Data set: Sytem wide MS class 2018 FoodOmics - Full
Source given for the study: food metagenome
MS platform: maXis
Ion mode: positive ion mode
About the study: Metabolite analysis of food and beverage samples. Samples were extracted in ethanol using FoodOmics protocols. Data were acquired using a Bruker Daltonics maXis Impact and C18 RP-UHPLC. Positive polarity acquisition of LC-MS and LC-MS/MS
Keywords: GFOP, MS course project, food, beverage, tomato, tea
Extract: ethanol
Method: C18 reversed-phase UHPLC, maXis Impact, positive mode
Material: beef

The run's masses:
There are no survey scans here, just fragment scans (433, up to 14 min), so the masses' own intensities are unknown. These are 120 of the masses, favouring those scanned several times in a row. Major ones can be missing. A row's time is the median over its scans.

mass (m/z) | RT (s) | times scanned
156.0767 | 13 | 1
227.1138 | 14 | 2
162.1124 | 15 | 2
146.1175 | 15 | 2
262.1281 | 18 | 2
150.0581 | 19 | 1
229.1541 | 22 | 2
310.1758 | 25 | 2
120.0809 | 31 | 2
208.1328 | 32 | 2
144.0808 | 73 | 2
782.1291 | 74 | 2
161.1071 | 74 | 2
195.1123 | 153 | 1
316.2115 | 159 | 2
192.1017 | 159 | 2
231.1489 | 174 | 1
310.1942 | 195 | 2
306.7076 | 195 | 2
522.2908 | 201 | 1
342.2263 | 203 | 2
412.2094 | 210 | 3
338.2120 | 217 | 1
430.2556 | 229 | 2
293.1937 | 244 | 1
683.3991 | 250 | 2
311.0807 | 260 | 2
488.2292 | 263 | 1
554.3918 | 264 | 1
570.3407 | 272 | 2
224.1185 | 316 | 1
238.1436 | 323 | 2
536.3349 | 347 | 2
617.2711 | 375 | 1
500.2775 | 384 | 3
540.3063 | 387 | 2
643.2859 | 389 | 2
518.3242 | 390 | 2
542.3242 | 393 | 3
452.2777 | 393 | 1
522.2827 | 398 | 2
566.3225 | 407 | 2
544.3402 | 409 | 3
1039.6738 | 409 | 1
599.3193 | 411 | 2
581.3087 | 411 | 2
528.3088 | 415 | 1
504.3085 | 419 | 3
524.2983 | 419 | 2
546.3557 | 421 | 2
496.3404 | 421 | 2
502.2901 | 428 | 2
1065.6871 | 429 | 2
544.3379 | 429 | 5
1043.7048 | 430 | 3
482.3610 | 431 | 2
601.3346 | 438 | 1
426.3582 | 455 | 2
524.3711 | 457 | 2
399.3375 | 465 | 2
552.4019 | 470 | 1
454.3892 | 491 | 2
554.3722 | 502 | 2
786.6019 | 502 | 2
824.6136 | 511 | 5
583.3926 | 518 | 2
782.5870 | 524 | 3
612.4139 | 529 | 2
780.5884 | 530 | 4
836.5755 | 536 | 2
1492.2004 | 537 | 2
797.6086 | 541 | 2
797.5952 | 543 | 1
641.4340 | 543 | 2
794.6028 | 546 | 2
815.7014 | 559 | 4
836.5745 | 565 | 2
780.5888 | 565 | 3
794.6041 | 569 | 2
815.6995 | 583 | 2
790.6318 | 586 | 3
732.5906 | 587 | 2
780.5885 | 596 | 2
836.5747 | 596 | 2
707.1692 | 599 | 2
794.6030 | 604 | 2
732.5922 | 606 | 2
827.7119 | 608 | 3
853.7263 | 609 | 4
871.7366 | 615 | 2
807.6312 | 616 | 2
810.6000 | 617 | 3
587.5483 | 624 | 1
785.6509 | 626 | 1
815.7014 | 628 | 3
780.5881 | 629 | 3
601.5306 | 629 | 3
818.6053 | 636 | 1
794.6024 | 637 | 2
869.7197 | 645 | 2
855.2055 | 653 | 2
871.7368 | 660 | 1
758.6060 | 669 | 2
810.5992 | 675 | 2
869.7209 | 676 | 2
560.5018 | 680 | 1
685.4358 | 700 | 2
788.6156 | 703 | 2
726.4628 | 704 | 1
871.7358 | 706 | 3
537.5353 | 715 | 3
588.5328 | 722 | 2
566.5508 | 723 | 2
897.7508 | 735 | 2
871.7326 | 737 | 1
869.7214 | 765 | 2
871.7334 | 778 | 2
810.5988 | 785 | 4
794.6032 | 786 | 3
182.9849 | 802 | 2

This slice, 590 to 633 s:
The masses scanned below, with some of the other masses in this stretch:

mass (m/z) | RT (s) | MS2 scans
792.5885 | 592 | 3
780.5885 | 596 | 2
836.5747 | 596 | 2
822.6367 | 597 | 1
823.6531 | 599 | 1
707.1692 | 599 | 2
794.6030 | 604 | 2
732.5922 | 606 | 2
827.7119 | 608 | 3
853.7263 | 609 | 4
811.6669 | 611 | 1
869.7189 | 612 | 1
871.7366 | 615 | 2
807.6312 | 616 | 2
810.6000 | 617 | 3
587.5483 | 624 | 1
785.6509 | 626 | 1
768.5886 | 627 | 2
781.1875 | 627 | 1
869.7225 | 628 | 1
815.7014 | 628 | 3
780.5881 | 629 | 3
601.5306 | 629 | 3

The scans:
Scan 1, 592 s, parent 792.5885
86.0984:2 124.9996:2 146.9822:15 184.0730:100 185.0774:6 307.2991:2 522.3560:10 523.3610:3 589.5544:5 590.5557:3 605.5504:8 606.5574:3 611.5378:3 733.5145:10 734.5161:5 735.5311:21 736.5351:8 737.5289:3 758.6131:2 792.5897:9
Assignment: Likely formula C46H82NO7P ([M+H]+, ion C46H83NO7P+). Class: Glycerophospholipids.
Peaks:
- m/z 792.5897 C46H83NO7P+ precursor
- m/z 735.5311 C43H76O7P+ loss of C3H7N
- m/z 734.5161 C42H73NO7P+ loss of C4H10
- m/z 605.5504 C39H73O4+ loss of C7H10NO3P
- m/z 589.5544 C39H73O3+
- m/z 522.3560 C26H53NO7P+

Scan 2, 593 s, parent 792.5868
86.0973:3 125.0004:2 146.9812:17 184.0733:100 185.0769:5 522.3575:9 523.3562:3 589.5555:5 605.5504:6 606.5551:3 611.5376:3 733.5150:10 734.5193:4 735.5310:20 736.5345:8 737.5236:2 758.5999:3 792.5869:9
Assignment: A weak lead: PC O-38:6, C46H82NO7P, [M+H]+. A better scan would help confirm this.
Peaks:
- m/z 792.5869 C46H83NO7P+ precursor
- m/z 735.5310 C43H76O7P+ loss of C3H7N
- m/z 733.5150 C43H74O7P+ loss of C3H9N
- m/z 605.5504 C39H73O4+ loss of C7H10NO3P
- m/z 589.5555 C39H73O3+
- m/z 522.3575 C26H53NO7P+

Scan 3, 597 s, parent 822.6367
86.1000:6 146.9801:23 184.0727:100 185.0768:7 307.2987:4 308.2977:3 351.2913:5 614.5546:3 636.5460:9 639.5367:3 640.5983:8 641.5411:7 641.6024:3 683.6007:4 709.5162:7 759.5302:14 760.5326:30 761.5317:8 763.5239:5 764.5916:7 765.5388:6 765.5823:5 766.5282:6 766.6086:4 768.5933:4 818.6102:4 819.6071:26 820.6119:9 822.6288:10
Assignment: Best ion formula, uncertain: C48H89NO7P+.
Peaks:
- m/z 765.5823 C45H82O7P+ loss of C3H7N
- m/z 709.5162 C41H74O7P+ loss of C7H15N
- m/z 351.2913 C22H39O3+

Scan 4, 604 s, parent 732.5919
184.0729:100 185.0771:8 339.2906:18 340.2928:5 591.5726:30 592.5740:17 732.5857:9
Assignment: Ion formula C41H83NO7P+; adduct and structure open.
Peaks:
- m/z 732.5857 C41H83NO7P+ precursor
- m/z 591.5726 C39H75O3+ loss of C2H8NO4P
- m/z 339.2906 C21H39O3+

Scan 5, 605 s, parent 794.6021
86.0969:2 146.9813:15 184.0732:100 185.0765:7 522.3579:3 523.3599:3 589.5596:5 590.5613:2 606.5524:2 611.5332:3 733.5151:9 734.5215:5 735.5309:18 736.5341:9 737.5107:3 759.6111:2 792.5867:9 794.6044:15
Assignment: Likely formula C46H84NO7P ([M+H]+, ion C46H85NO7P+). A better scan would help confirm this.
Peaks:
- m/z 794.6044 C46H85NO7P+ precursor
- m/z 735.5309 C43H76O7P+ loss of C3H9N

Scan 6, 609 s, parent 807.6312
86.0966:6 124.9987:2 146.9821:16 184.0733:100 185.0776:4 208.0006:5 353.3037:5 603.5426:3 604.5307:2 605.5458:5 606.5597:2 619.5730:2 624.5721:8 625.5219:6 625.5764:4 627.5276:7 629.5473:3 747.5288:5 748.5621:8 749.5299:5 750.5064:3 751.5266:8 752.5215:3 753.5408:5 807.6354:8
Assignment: Best ion formula, uncertain: C45H89N2NaO6P+.
Peaks:
- m/z 807.6354 C45H89N2NaO6P+ precursor
- m/z 748.5621 C42H80NNaO6P+ loss of C3H9N
- m/z 353.3037 C20H42NaO3+
- m/z 146.9821 C2H5NaO4P+
- m/z 86.0966 C5H12N+

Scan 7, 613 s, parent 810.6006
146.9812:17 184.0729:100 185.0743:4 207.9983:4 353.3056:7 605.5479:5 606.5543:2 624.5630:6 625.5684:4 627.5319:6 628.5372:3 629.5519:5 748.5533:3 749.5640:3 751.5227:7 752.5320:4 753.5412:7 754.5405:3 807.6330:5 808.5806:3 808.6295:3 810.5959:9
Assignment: Ion formula C44H86NNaO8P+; adduct and structure open. A better scan would help confirm this.
Peaks:
- m/z 810.5959 C44H86NNaO8P+ precursor
- m/z 753.5412 C41H79NaO8P+ loss of C3H7N
- m/z 627.5319 C39H72NaO4+ loss of C5H14NO4P
- m/z 605.5479 C37H74NaO4+
- m/z 353.3056 C22H41O3+
- m/z 146.9812 C2H5NaO4P+

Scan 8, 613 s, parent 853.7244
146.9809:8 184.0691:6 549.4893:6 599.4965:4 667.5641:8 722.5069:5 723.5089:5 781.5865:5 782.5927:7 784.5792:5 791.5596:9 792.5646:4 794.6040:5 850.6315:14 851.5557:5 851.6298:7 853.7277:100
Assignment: Best ion formula, uncertain: C53H98NaO6+. A better scan would help confirm this.

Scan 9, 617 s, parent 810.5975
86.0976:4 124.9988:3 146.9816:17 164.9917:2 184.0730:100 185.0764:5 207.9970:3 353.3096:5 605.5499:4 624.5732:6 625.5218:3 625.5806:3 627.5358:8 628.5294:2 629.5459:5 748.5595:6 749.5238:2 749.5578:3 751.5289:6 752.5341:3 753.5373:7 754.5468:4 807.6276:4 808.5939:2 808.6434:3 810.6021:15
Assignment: Ion formula C44H86NNaO8P+; adduct and structure open.
Peaks:
- m/z 810.6021 C44H86NNaO8P+ precursor
- m/z 751.5289 C41H77NaO8P+ loss of C3H9N
- m/z 146.9816 C2H5NaO4P+
- m/z 86.0976 C5H12N+

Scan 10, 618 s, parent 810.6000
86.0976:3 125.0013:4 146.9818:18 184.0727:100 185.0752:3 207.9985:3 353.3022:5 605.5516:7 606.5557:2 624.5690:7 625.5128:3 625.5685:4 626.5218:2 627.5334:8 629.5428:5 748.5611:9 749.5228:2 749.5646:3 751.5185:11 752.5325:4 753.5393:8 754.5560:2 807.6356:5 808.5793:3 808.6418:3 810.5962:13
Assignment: Ion formula C44H86NNaO8P+; adduct and structure open. Class: Glycerophospholipids.
Peaks:
- m/z 810.5962 C44H86NNaO8P+ precursor
- m/z 753.5393 C41H79NaO8P+ loss of C3H7N
- m/z 748.5611 C42H80NNaO6P+ loss of C2H6O2
- m/z 624.5690 C40H75NNaO2+ loss of C4H11O6P
- m/z 353.3022 C20H42NaO3+
- m/z 146.9818 C2H5NaO4P+

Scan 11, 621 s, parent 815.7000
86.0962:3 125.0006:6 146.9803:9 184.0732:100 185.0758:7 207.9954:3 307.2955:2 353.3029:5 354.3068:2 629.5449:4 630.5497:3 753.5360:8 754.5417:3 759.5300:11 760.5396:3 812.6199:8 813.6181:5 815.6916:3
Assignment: Likely formula C47H95N2O6P ([M+H]+, ion C47H96N2O6P+).
Peaks:
- m/z 125.0006 C2H6O4P+

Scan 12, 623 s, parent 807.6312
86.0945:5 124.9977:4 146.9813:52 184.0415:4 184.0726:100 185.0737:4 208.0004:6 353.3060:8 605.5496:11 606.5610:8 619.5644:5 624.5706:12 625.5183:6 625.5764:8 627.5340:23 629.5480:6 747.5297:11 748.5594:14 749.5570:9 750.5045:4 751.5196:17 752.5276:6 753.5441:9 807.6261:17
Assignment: Best ion formula, uncertain: C45H89N2NaO6P+.

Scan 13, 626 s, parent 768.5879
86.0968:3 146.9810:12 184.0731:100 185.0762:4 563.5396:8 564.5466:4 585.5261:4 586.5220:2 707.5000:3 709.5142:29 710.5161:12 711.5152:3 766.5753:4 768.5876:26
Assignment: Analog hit: PC 36:1 | [M+Na]+ | delta -42.0106 | -C2H2O. (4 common, 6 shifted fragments) Ion C42H84NNaO7P+, neutral C42H84NO7P. The scaffold is a hypothesis.
Peaks:
- m/z 768.5876 C42H84NNaO7P+ precursor
- m/z 709.5142 C39H75NaO7P+ loss of C3H9N

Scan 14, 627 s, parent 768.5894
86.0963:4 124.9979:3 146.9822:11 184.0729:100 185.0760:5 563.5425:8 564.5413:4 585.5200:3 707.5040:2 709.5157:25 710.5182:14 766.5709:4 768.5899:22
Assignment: Best ion formula, uncertain: C44H83NO7P+. Another ion of the same compound would help confirm this.
Peaks:
- m/z 768.5899 C44H83NO7P+ precursor
- m/z 709.5157 C41H74O7P+ loss of C3H9N
- m/z 563.5425 C37H71O3+
- m/z 86.0963 C5H12N+

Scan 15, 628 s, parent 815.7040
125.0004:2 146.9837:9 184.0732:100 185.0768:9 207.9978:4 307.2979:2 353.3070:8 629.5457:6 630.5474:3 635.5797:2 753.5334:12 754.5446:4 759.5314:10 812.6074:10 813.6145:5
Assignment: Likely formula C47H95N2O6P ([M+H]+, ion C47H96N2O6P+).
Peaks:
- m/z 353.3070 C22H41O3+
- m/z 146.9837 C4H4O4P+

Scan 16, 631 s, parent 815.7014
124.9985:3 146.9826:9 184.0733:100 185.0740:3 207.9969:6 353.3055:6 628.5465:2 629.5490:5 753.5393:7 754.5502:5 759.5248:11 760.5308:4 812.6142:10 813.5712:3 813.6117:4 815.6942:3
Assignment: Likely formula C47H95N2O6P ([M+H]+, ion C47H96N2O6P+).
Peaks:
- m/z 815.6942 C47H96N2O6P+ precursor
- m/z 353.3055 C22H41O3+

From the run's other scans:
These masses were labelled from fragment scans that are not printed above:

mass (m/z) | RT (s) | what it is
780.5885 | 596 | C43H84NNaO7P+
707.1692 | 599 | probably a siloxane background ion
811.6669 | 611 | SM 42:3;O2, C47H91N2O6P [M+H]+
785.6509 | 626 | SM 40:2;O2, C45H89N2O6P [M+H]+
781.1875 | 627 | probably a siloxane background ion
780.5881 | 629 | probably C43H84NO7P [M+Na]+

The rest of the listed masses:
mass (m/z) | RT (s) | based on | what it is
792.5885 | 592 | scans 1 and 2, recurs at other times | tentatively PC O-38:6, C46H82NO7P [M+H]+ (perhaps background, or a peak's tail)
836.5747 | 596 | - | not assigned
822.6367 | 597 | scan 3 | tentatively C48H89NO7P+
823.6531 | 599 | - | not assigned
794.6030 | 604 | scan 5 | probably C46H84NO7P [M+H]+
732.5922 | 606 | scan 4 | C41H83NO7P+
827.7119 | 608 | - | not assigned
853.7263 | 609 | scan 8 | tentatively C53H98NaO6+
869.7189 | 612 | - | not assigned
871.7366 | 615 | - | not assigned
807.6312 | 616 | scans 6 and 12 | tentatively C45H89N2NaO6P+
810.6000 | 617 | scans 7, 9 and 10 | probably C44H86NNaO8P+
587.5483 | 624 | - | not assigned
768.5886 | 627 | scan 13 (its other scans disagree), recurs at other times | probably C42H84NO7P [M+Na]+ (perhaps background, or a peak's tail)
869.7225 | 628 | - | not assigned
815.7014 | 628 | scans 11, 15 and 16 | probably C47H95N2O6P [M+H]+
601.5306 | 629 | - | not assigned